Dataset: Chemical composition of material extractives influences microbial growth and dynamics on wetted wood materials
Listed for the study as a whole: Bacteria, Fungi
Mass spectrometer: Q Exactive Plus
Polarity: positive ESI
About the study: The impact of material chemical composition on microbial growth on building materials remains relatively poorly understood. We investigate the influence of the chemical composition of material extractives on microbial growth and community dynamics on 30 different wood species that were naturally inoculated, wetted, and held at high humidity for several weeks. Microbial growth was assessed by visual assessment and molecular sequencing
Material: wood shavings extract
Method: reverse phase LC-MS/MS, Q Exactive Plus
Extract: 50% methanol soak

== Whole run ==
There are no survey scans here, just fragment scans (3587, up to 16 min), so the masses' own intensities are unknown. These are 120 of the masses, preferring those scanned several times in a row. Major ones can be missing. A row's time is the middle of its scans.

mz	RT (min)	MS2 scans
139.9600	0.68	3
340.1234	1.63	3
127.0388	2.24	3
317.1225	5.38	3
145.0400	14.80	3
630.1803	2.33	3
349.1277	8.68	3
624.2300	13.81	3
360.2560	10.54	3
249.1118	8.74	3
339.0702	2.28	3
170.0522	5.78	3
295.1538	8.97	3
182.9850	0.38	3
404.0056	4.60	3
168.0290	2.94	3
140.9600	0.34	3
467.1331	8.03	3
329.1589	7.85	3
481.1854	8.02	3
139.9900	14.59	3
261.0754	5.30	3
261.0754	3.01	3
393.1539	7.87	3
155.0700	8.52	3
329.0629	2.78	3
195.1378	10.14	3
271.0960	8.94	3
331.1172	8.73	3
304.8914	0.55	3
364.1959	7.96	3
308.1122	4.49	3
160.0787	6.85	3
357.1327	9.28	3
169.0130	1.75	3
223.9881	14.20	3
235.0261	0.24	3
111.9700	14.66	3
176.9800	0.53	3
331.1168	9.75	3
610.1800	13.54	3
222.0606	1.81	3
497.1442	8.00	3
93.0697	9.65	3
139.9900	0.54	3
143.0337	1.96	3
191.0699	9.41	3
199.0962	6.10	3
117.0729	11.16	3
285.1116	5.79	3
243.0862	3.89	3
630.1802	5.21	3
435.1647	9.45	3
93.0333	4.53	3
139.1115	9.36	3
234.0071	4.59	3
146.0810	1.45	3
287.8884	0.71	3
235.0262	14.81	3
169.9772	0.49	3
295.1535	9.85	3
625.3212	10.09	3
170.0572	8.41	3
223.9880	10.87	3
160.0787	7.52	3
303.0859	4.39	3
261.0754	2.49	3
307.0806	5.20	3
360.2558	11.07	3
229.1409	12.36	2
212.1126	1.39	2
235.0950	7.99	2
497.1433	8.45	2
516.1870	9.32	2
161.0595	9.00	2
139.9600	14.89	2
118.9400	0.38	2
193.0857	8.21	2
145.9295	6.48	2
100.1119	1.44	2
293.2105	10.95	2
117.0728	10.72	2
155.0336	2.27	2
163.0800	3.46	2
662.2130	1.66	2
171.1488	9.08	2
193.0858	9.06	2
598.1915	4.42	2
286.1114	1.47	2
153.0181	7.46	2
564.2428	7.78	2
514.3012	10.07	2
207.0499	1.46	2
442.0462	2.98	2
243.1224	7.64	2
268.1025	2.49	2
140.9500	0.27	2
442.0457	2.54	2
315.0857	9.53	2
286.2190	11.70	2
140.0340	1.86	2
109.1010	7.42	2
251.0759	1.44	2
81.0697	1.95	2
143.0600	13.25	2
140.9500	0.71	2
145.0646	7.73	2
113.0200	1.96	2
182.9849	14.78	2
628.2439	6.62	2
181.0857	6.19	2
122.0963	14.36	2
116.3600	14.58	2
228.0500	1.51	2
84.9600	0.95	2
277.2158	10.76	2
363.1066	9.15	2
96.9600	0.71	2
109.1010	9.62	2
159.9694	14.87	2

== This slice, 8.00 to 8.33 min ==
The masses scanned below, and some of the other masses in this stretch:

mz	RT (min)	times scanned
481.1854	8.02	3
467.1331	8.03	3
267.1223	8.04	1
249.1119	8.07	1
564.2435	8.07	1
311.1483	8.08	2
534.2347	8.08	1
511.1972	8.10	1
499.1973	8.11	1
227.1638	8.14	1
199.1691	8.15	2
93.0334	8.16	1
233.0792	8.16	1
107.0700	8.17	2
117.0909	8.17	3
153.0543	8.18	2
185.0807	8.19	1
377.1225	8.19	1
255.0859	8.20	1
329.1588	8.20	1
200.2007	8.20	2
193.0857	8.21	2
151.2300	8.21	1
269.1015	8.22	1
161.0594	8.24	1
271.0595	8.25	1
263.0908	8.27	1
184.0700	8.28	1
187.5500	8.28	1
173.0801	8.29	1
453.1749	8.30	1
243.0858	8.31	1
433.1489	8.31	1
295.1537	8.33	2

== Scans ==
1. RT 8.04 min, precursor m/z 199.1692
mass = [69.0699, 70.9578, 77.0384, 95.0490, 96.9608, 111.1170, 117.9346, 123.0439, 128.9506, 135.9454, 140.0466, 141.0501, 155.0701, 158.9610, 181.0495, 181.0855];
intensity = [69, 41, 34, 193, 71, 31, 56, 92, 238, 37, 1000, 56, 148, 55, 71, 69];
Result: Ion C12H23O2+, likely [M+H]+ of C12H22O2; structure open. Much of the strong signal is not assigned to this ion.

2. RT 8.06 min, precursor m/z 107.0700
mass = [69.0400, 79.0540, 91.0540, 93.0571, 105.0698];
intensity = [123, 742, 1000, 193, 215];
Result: The ion is C4H11O3+. A better scan would help confirm this. Much of the strong signal is not assigned to this ion.

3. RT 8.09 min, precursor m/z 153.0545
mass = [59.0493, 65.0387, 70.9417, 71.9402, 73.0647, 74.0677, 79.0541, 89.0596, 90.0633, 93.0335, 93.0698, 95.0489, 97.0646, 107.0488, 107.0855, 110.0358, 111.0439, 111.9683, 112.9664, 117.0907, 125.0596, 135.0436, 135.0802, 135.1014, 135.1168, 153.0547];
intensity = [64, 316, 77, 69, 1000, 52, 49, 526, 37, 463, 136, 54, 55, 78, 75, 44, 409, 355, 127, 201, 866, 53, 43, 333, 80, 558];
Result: The ion is C8H9O3+. Possibly formed in the source.

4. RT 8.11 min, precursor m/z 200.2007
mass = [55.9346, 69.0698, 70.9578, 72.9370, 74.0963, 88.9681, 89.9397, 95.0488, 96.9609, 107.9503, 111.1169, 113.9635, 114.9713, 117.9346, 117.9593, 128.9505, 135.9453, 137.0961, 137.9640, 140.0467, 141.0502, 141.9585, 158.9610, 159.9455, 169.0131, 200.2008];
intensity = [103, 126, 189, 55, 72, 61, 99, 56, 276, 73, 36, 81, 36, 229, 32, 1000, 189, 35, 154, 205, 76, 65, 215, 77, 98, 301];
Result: Tentative composition C12H26NO+. A better scan would help confirm this. Much of the strong signal is not assigned to this ion.

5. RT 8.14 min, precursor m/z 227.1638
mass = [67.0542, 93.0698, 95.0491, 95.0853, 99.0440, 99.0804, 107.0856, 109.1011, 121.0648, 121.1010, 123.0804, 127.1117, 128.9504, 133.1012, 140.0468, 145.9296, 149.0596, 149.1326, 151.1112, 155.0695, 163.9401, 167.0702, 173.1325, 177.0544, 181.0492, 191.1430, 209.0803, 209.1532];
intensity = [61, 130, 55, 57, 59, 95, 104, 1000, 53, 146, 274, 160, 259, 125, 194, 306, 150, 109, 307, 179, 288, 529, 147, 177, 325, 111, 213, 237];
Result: Ion C13H23O3+, likely [M+H]+ of C13H22O3; structure open. (p = 0.80).
Assigned peaks:
- 67.0542 C5H7+ loss of C8H16O3
- 93.0698 C7H9+ loss of C6H14O3
- 95.0491 C6H7O+ loss of C7H16O2
- 95.0853 C7H11+ loss of C6H12O3
- 99.0440 C5H7O2+ loss of C8H16O
- 99.0804 C6H11O+ loss of C7H12O2
- 107.0856 C8H11+ loss of C5H12O3
- 109.1011 C8H13+ loss of C5H10O3
- 121.0648 C8H9O+
- 121.1010 C9H13+ loss of C4H10O3
- 123.0804 C8H11O+ loss of C5H12O2
- 127.1117 C8H15O+ loss of C5H8O2
- 133.1012 C10H13+
- 149.1326 C11H17+ loss of C2H6O3
- 151.1112 C10H15O+ loss of C3H8O2
- 155.0695 C8H11O3+ loss of C5H12
- 173.1325 C13H17+ loss of 3 H2O
- 191.1430 C13H19O+ loss of 2 H2O
- 209.1532 C13H21O2+ loss of H2O

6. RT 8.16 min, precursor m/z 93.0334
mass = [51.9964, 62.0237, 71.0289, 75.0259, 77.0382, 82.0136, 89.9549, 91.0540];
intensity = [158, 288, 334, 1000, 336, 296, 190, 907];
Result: The ion is C6H5O+. This ion alone may not settle the call. Much of the strong signal is not assigned to this ion.

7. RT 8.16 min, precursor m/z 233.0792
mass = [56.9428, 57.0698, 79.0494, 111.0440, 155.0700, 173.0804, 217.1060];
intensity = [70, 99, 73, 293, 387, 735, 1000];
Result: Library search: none. Formula: undetermined. Low-mass fragments fit 155.0700 C8H11O3+, 111.0440 C6H7O2+, 57.0698 C4H9+.

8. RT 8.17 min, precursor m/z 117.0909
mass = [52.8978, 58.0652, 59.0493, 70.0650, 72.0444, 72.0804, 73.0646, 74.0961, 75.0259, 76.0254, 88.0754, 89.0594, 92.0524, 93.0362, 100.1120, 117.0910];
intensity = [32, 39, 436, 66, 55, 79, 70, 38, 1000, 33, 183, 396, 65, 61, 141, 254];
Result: The ion is C6H13O2+. A better scan would help confirm this.

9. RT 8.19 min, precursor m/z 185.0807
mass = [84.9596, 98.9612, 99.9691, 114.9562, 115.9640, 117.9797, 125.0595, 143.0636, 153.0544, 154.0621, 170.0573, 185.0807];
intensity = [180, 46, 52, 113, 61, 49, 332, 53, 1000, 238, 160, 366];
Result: Ion C9H13O4+, likely [M+H]+ of C9H12O4; structure open. (p = 0.94).
Ranked candidates for C9H12O4 [M+H]+:
- 3,4,5-Trimethoxyphenol, COc1cc(O)cc(OC)c1OC (0.18)
- 2,4,5-trimethoxyphenol, COc1cc(OC)c(OC)cc1O (0.14)
- 2,4,6-Trimethoxyphenol, COc1cc(OC)c(O)c(OC)c1 (0.03)
- other (0.65)
Assigned peaks:
- 125.0595 C7H9O2+ loss of C2H4O2
- 153.0544 C8H9O3+ loss of CH4O
- 154.0621 C8H10O3+•
- 170.0573 C8H10O4+•
- 185.0807 precursor

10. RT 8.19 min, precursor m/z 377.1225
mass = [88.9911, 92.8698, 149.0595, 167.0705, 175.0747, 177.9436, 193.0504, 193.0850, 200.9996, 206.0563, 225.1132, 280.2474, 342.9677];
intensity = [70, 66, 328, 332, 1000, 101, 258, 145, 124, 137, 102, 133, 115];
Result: Tentative composition C19H21O8+. (p = 0.85).
Assigned peaks:
- 149.0595 C9H9O2+
- 167.0705 C9H11O3+
- 175.0747 C11H11O2+
- 193.0850 C11H13O3+ loss of C8H8O5
- 206.0563 C11H10O4+•

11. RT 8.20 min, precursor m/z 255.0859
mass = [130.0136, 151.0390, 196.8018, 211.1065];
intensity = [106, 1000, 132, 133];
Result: Tentative composition C12H15O6+. (p = 0.71).
Ranked candidates:
- 2,3,4-trihydroxybutyl 2,4-dihydroxy-6-methylbenzoate, Cc1cc(O)cc(O)c1C(=O)OCC(O)C(O)CO as [M+H-H2O]+ (0.15)
- Penicimenolidyu A, COC(=O)CCOC(=O)c1c(C)cc(O)cc1O as [M+H]+ (0.05)
- Hydrofurylmontagnetol, Cc1cc(O)cc(O)c1C(=O)OC1COCC1O as [M+H]+ (0.04)
- other (0.76)
Assigned peaks:
- 151.0390 C8H7O3+ loss of C4H8O3

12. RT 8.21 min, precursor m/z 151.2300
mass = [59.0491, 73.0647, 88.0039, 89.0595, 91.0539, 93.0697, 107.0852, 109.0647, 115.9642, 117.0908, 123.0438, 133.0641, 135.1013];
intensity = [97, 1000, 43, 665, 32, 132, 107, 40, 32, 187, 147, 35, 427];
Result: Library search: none. Formula: undetermined.

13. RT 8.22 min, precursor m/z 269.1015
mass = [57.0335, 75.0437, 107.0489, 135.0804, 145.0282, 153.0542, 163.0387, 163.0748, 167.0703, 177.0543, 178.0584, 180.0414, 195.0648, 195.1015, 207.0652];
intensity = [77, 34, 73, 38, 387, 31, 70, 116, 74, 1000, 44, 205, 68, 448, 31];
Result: Ion C13H17O6+, likely [M+H]+ of C13H16O6; structure open. (p = 0.94). Class: Cinnamic acids and derivatives.
Ranked candidates for C13H16O6 [M+H]+:
- COc1cc(C=CC(=O)O)ccc1OCC(O)CO (0.14)
- other (0.86)
Assigned peaks:
- 57.0335 C3H5O+
- 107.0489 C7H7O+ loss of C6H10O5
- 145.0282 C9H5O2+
- 163.0387 C9H7O3+ loss of C4H10O3
- 163.0748 C10H11O2+ loss of C3H6O4
- 167.0703 C9H11O3+ loss of C4H6O3
- 177.0543 C10H9O3+ loss of C3H8O3
- 180.0414 C9H8O4+•
- 195.0648 C10H11O4+ loss of C3H6O2
- 195.1015 C11H15O3+ loss of C2H2O3

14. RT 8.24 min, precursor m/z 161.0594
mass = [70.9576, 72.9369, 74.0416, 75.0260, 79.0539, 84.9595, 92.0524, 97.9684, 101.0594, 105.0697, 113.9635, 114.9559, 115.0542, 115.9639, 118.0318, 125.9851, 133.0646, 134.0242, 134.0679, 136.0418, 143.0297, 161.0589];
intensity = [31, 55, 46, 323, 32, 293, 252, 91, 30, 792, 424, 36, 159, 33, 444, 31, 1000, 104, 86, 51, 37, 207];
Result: Tentative composition C10H9O2+. (p = 0.83).
Assigned peaks:
- 105.0697 C8H9+ loss of C2O2
- 115.0542 C9H7+ loss of CH2O2
- 133.0646 C9H9O+ loss of CO
- 161.0589 precursor

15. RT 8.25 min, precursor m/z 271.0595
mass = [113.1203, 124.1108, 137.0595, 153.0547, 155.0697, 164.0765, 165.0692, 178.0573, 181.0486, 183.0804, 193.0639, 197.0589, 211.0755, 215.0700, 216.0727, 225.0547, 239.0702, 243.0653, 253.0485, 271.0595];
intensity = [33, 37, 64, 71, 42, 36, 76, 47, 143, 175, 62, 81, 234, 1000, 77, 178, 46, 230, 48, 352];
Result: The ion is C15H11O5+. (p = 1.00).
Assigned peaks:
- 165.0692 C13H9+ loss of C2H2O5
- 183.0804 C13H11O+ loss of C2O4
- 193.0639 C14H9O+ loss of CH2O4
- 197.0589 C13H9O2+ loss of C2H2O3
- 215.0700 C13H11O3+ loss of C2O2
- 225.0547 C14H9O3+ loss of CH2O2
- 243.0653 C14H11O4+ loss of CO
- 253.0485 C15H9O4+ loss of H2O
- 271.0595 precursor

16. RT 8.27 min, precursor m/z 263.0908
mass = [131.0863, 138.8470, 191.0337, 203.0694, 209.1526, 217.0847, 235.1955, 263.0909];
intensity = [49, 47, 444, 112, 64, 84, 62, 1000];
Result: Ion C14H15O5+, likely [M+H]+ of C14H14O5; structure open. (p = 0.93).
Ranked candidates for C14H14O5 [M+H]+:
- Khellactone, CC1(C)Oc2ccc3ccc(=O)oc3c2C(O)C1O (0.26)
- Rutaretin, CC(C)(O)C1Cc2cc3ccc(=O)oc3c(O)c2O1 (0.11)
- CC1(C)Oc2ccc3c(=O)ccoc3c2C(O)C1O (0.09)
- Smyrindiol, CC(C)(O)C1Oc2cc3oc(=O)ccc3cc2C1O (0.05)
- CC1(C)Oc2cc3oc(=O)ccc3cc2C(O)C1O (0.03)
- other (0.46)
Assigned peaks:
- 131.0863 C10H11+ loss of C4H4O5
- 191.0337 C10H7O4+ loss of C4H8O
- 203.0694 C12H11O3+ loss of C2H4O2
- 217.0847 C13H13O3+ loss of CH2O2
- 263.0909 precursor

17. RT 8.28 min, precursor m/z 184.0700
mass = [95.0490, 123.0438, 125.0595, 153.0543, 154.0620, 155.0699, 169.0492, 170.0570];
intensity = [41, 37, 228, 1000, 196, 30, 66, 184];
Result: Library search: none. Formula: undetermined.

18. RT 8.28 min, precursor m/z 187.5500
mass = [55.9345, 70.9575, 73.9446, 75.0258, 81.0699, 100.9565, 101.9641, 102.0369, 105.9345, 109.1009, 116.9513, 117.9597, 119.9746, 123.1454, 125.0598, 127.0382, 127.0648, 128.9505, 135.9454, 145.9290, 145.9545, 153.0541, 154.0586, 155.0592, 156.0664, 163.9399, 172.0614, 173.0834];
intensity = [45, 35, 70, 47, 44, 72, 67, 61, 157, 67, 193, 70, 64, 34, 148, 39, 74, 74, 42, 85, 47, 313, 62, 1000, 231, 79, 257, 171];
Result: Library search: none. Formula: undetermined.

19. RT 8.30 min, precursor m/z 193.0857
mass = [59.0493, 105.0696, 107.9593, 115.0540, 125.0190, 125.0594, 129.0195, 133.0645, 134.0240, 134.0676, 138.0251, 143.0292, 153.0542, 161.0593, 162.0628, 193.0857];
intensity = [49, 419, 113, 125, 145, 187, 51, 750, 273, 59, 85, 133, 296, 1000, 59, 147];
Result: The ion is C11H13O3+. (p = 1.00). Class: Phenols.
Assigned peaks:
- 59.0493 C3H7O+ loss of C8H6O2
- 105.0696 C8H9+ loss of C3H4O3
- 115.0540 C9H7+ loss of C2H6O3
- 125.0594 C7H9O2+ loss of C4H4O
- 133.0645 C9H9O+ loss of C2H4O2
- 153.0542 C8H9O3+ loss of C3H4
- 161.0593 C10H9O2+ loss of CH4O
- 193.0857 precursor

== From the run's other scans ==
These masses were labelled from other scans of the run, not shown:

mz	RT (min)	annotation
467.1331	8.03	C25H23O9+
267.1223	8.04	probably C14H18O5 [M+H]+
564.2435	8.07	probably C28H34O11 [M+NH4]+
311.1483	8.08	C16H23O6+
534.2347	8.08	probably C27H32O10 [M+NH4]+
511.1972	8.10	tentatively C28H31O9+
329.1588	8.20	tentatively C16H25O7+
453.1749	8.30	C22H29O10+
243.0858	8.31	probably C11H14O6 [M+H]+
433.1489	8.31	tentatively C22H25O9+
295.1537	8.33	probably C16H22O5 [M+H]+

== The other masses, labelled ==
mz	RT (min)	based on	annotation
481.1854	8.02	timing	probably [M+H-2H2O]+ of the molecule that gives 534.2347 (C27H32O10)
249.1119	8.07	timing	probably [M+H-H2O]+ of the molecule that gives 267.1223 (C14H18O5)
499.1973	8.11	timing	probably [M+H-H2O]+ of the molecule that gives 534.2347 (C27H32O10)
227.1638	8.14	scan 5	probably C13H22O3 [M+H]+
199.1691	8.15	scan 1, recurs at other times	probably C12H22O2 [M+H]+ (the spectrum may be mixed) (perhaps background, or a peak's tail)
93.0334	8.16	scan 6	probably C6H5O+ (the spectrum may be mixed)
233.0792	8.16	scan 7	unknown
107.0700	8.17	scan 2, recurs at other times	probably C4H11O3+ (the spectrum may be mixed) (perhaps background, or a peak's tail)
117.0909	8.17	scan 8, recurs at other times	probably C6H13O2+ (perhaps background, or a peak's tail)
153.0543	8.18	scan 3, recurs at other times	probably C8H9O3+ (perhaps background, or a peak's tail)
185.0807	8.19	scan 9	probably C9H12O4 [M+H]+
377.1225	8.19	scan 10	tentatively C19H21O8+
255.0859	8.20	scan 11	tentatively C12H15O6+
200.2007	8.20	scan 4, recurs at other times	tentatively C12H26NO+ (the spectrum may be mixed) (perhaps background, or a peak's tail)
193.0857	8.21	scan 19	C11H13O3+
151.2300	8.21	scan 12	unknown
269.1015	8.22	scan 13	probably C13H16O6 [M+H]+
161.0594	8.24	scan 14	tentatively C10H9O2+
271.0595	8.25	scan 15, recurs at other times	C15H11O5+ (perhaps background, or a peak's tail)
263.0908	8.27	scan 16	probably C14H14O5 [M+H]+
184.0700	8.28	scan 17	unknown
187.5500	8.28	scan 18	unknown
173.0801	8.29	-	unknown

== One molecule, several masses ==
- At 8.04 min, 2 masses probably come from one molecule, C14H18O5: 267.1223 [M+H]+ and 249.1119 [M+H-H2O]+.
- At 8.08 min, 3 masses probably come from one molecule, C27H32O10: 534.2347 [M+NH4]+, 499.1973 [M+H-H2O]+ and 481.1854 [M+H-2H2O]+.